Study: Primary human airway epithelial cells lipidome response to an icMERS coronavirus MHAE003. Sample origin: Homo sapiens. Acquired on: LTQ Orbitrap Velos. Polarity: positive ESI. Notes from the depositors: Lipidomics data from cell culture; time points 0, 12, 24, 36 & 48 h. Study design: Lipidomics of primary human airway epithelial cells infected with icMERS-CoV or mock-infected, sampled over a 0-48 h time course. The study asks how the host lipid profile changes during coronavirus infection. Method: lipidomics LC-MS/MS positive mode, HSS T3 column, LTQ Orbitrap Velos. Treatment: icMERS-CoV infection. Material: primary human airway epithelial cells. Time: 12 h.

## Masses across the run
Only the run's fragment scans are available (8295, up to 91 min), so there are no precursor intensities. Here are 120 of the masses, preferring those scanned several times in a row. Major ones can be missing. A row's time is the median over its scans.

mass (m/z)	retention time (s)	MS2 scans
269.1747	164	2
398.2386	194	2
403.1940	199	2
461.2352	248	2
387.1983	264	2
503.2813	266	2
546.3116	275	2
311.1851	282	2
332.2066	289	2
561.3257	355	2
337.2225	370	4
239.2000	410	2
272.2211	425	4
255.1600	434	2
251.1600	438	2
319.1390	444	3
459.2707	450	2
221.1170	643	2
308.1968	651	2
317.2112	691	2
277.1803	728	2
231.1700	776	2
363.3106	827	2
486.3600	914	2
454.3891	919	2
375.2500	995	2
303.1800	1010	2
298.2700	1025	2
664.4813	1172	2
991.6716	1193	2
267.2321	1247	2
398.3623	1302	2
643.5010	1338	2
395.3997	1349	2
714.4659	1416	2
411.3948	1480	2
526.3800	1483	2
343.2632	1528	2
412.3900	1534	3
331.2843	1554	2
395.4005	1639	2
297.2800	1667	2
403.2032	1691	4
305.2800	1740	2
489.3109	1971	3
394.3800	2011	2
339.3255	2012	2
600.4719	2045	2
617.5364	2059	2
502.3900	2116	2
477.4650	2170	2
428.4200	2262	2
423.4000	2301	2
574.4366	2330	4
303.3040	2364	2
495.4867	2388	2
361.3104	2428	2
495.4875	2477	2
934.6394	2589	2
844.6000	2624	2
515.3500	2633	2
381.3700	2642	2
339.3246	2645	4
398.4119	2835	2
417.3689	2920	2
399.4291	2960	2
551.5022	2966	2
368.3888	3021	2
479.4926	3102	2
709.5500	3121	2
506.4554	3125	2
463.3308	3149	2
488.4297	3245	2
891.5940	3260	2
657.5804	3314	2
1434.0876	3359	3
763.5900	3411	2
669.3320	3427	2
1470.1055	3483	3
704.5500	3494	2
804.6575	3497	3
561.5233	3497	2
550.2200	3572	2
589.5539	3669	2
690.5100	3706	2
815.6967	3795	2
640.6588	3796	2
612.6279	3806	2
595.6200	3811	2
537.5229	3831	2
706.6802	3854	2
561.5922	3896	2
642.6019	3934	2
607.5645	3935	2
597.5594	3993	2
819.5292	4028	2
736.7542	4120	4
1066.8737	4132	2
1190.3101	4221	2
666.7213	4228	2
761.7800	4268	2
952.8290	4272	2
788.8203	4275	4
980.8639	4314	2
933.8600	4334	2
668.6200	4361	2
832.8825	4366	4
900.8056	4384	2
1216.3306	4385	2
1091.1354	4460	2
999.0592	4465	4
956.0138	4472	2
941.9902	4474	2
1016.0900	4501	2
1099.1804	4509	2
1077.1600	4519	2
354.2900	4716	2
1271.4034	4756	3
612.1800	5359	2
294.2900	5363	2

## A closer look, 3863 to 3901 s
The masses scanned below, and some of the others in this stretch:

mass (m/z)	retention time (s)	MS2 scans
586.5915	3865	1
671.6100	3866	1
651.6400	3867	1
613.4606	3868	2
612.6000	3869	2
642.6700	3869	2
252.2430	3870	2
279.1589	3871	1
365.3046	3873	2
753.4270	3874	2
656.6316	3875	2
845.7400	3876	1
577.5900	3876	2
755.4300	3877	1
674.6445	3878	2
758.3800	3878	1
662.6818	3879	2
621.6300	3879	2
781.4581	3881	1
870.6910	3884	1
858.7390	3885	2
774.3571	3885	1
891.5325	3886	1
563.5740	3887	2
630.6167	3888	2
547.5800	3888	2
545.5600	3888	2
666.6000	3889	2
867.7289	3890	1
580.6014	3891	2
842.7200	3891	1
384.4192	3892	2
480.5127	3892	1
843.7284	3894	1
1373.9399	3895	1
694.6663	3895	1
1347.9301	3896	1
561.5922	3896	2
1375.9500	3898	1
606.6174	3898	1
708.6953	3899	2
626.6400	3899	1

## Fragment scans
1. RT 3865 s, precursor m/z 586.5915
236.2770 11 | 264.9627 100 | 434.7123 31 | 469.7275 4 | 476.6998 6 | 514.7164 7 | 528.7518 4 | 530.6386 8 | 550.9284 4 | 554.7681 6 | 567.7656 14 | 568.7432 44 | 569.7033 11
Reads as inorganic or metal-containing ion.

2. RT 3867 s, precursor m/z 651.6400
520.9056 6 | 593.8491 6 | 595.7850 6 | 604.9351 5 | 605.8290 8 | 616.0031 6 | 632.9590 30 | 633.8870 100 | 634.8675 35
Reads as inorganic or metal-containing ion.

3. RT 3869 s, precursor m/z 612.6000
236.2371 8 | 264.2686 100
Candidate ion formulas, none certain: C37H78N3O3+ 0.18. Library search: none.

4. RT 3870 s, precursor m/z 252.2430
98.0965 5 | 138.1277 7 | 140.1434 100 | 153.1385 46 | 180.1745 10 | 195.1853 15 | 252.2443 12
Ion C15H30N3+, likely [M+H]+ of C15H29N3; structure open.
Assigned peaks:
- 98.0965 C6H12N+
- 138.1277 C9H16N+
- 140.1434 C9H18N+
- 153.1385 C9H17N2+ (C6H13N lost)
- 180.1745 C12H22N+ (C3H8N2 lost)
- 195.1853 C12H23N2+ (C3H7N lost)
- 252.2443 C15H30N3+ precursor

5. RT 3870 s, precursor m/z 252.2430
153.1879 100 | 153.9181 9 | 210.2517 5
Ion formula C15H30N3+; adduct and structure open. A better scan would help confirm this. Much of the strong signal is not assigned to this ion.

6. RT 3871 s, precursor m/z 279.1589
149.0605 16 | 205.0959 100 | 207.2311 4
Best ion formula, uncertain: C16H23O4+. A better scan would help confirm this. Much of the strong signal is not assigned to this ion.

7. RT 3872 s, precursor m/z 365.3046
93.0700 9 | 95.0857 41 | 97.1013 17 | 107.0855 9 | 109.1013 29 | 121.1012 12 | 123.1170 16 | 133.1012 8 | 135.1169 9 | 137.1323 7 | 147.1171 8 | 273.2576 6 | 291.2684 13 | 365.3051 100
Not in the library, but it fragments like FA 20:2 offset by +56.0262 = +C3H4O. (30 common, 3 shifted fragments) Likely C23H40O3, observed as [M+H]+. The link is tentative.
Assigned peaks:
- 93.0700 C7H9+
- 95.0857 C7H11+
- 97.1013 C7H13+
- 107.0855 C8H11+
- 109.1013 C8H13+
- 121.1012 C9H13+
- 123.1170 C9H15+
- 133.1012 C10H13+
- 135.1169 C10H15+
- 137.1323 C10H17+
- 147.1171 C11H15+
- 273.2576 C20H33+ (C3H8O3 lost)
- 291.2684 C20H35O+ (C3H6O2 lost)
- 365.3051 C23H41O3+ precursor

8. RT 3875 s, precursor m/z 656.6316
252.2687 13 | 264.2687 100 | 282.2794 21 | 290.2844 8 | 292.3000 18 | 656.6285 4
The fragments point to ceramide: Cer 18:1;O2/26:2, C44H83NO3, [M+H-H2O]+.
Assigned peaks:
- 252.2687 C17H34N+
- 264.2687 C18H34N+
- 282.2794 C18H36NO+
- 290.2844 C20H36N+
- 292.3000 C20H38N+
- 656.6285 C44H82NO2+ precursor

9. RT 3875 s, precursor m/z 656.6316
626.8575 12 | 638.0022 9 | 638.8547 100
Best ion formula, uncertain: C44H82NO2+. A better scan would help confirm this. Much of the strong signal is not assigned to this ion.

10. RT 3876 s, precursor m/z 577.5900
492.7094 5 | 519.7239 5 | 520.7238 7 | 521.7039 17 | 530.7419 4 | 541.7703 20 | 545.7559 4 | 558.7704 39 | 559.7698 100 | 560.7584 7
Reads as inorganic or metal-containing ion.

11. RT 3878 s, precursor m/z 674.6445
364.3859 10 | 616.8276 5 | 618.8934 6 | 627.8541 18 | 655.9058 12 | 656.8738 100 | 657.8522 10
Reads as inorganic or metal-containing ion.

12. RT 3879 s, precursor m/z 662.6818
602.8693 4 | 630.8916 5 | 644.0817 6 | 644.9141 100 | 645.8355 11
Reads as inorganic or metal-containing ion.

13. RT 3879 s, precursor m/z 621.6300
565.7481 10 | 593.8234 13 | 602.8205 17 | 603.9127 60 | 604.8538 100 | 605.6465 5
Reads as inorganic or metal-containing ion.

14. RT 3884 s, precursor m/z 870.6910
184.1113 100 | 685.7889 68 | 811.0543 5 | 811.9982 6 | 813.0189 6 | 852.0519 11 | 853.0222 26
A weak lead: PC 42:2, C50H97NO8P, [M]+.

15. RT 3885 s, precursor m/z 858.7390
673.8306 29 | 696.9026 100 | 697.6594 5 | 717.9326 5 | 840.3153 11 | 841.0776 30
Best ion formula, uncertain: C50H100NO9+. A better scan would help confirm this. Much of the strong signal is not assigned to this ion.

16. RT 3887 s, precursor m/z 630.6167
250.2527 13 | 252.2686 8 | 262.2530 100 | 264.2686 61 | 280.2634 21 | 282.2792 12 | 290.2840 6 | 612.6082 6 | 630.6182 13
Fragments are those of a ceramide. Mass fits Cer 42:2;O2, C42H81NO3, as [M+H-H2O]+. Only the total of carbons and double bonds is known.
Assigned peaks:
- 250.2527 C17H32N+
- 252.2686 C17H34N+
- 262.2530 C18H32N+
- 264.2686 C18H34N+
- 280.2634 C18H34NO+
- 282.2792 C18H36NO+
- 290.2840 C20H36N+
- 612.6082 C42H78NO+ (H2O lost)
- 630.6182 C42H80NO2+ precursor

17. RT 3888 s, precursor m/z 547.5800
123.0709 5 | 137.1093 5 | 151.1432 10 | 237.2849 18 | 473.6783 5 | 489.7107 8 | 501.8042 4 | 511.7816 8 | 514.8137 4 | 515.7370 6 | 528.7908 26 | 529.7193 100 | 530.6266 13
Reads as inorganic or metal-containing ion.

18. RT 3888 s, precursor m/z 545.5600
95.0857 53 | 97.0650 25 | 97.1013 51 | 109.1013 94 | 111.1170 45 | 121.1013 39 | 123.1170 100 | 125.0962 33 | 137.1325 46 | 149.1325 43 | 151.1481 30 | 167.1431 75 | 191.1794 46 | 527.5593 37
By mass alone: 151.1481 C11H19+, 149.1325 C11H17+, 137.1325 C10H17+, 123.1170 C9H15+, 121.1013 C9H13+, 111.1170 C8H15+, 109.1013 C8H13+, 97.1013 C7H13+, 95.0857 C7H11+. No confident formula. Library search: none.

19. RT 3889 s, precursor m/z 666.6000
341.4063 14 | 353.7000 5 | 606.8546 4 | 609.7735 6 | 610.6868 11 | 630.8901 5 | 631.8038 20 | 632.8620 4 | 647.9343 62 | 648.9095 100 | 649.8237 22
Reads as inorganic or metal-containing ion.

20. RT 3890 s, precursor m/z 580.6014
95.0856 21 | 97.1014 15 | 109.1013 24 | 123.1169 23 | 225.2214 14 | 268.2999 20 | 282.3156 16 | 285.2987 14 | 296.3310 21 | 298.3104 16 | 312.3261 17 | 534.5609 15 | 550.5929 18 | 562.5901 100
Ion C38H78NO2+, likely [M+H]+ of C38H77NO2; structure open.
Assigned peaks:
- 95.0856 C7H11+
- 97.1014 C7H13+
- 109.1013 C8H13+
- 123.1169 C9H15+
- 225.2214 C15H29O+
- 268.2999 C18H38N+
- 282.3156 C19H40N+
- 296.3310 C20H42N+
- 298.3104 C19H40NO+
- 312.3261 C20H42NO+
- 534.5609 C36H72NO+ (C2H6O lost)
- 550.5929 C37H76NO+ (CH2O lost)
- 562.5901 C38H76NO+ (H2O lost)

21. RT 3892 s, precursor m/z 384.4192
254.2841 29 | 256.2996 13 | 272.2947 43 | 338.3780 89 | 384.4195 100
Ion formula C25H54NO+; adduct and structure open. Likely class: Organonitrogen compounds.
Assigned peaks:
- 254.2841 C17H36N+
- 256.2996 C17H38N+
- 272.2947 C17H38NO+
- 338.3780 C23H48N+ (C2H6O lost)
- 384.4195 C25H54NO+ precursor

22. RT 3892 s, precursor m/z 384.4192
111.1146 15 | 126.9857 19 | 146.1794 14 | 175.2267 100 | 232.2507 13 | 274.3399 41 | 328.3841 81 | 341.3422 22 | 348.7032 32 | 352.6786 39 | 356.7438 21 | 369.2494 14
Ion formula C25H54NO+; adduct and structure open. A better scan would help confirm this. Much of the strong signal is not assigned to this ion.

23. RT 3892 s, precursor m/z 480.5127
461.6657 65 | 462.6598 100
Best ion formula, uncertain: C32H66NO+. A better scan would help confirm this.

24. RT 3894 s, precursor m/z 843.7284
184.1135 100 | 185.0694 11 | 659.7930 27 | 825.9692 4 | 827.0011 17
Best ion formula, uncertain: C49H100N2O6P+. A better scan would help confirm this.
Assigned peaks:
- 185.0694 C4H14N2O4P+

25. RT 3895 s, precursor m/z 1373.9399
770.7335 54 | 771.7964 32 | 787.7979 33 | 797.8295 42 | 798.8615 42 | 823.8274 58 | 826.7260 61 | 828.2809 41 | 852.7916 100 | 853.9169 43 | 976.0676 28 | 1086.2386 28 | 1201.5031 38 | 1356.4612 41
Best ion formula, uncertain: C75H139O17P2+. Another ion of the same compound would help confirm this. Much of the strong signal is not assigned to this ion.

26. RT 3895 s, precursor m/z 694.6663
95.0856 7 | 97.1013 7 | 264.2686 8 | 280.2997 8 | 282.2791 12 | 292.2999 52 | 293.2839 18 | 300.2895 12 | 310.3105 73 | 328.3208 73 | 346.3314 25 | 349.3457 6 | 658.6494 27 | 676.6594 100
Ion C44H88NO4+, likely [M+H]+ of C44H87NO4; structure open. Likely class: Sphingolipids.
Assigned peaks:
- 95.0856 C7H11+
- 97.1013 C7H13+
- 264.2686 C18H34N+
- 280.2997 C19H38N+
- 282.2791 C18H36NO+
- 292.2999 C20H38N+
- 293.2839 C20H37O+
- 300.2895 C18H38NO2+
- 310.3105 C20H40NO+
- 328.3208 C20H42NO2+
- 346.3314 C20H44NO3+
- 349.3457 C24H45O+
- 658.6494 C44H84NO2+ (2 H2O lost)
- 676.6594 C44H86NO3+ (H2O lost)

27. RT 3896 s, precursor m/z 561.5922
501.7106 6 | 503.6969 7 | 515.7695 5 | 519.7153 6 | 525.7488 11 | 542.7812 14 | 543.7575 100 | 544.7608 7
Reads as inorganic or metal-containing ion.

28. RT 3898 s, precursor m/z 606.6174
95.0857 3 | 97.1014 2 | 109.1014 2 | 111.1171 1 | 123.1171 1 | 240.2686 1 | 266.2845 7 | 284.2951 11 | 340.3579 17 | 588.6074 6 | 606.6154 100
A weak lead: Cer 40:0;O2, C40H81NO3, [M+H-H2O]+.
Assigned peaks:
- 95.0857 C7H11+
- 97.1014 C7H13+
- 109.1014 C8H13+
- 111.1171 C8H15+
- 123.1171 C9H15+
- 240.2686 C16H34N+
- 266.2845 C18H36N+
- 284.2951 C18H38NO+
- 340.3579 C22H46NO+
- 588.6074 C40H78NO+ (H2O lost)
- 606.6154 C40H80NO2+ precursor

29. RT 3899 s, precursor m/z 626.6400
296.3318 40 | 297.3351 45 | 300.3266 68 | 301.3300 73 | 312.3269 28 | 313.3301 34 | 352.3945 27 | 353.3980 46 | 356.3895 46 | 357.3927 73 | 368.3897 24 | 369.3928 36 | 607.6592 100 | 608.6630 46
Reads as inorganic or metal-containing ion. A better scan would help confirm this.

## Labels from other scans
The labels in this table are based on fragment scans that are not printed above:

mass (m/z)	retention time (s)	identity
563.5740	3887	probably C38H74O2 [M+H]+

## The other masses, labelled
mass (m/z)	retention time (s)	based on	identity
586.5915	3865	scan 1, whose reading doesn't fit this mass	unknown
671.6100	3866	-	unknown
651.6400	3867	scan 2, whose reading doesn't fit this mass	unknown
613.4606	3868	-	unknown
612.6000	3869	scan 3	unknown
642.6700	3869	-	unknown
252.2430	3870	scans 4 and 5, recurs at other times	probably C15H29N3 [M+H]+ (perhaps background, or a peak's tail)
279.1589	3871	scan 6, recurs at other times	tentatively C16H23O4+ (the spectrum may be mixed) (perhaps background, or a peak's tail)
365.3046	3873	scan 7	probably C23H40O3 [M+H]+
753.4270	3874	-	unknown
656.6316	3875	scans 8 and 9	Cer 18:1;O2/26:2, C44H83NO3 [M+H-H2O]+
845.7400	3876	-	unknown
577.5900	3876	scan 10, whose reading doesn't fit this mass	unknown
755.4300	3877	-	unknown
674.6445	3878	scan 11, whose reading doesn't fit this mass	unknown
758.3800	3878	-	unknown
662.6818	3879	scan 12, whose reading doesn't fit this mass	unknown
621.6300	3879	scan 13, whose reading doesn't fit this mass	unknown
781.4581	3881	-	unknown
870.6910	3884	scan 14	tentatively PC 42:2, C50H97NO8P [M]+
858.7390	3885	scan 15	tentatively C50H100NO9+ (the spectrum may be mixed)
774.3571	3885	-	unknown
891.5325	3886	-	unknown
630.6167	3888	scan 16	Cer 42:2;O2, C42H81NO3 [M+H-H2O]+
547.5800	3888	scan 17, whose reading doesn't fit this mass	unknown
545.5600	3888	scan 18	unknown
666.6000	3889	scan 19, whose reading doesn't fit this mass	unknown
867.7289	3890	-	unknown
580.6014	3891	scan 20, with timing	probably [M+NH4]+ of the molecule that gives 563.5740 (C38H74O2)
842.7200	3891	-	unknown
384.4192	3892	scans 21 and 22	C25H54NO+
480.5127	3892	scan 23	tentatively C32H66NO+
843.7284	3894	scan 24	tentatively C49H100N2O6P+
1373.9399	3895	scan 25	tentatively C75H139O17P2+ (the spectrum may be mixed)
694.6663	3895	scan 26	probably C44H87NO4 [M+H]+
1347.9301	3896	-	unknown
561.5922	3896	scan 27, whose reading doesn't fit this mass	unknown
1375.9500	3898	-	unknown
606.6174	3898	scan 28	tentatively Cer 40:0;O2, C40H81NO3 [M+H-H2O]+
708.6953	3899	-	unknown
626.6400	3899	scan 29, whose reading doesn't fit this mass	unknown

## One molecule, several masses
- At 3887 s, 2 masses probably come from one molecule, C38H74O2: 563.5740 [M+H]+ and 580.6014 [M+NH4]+.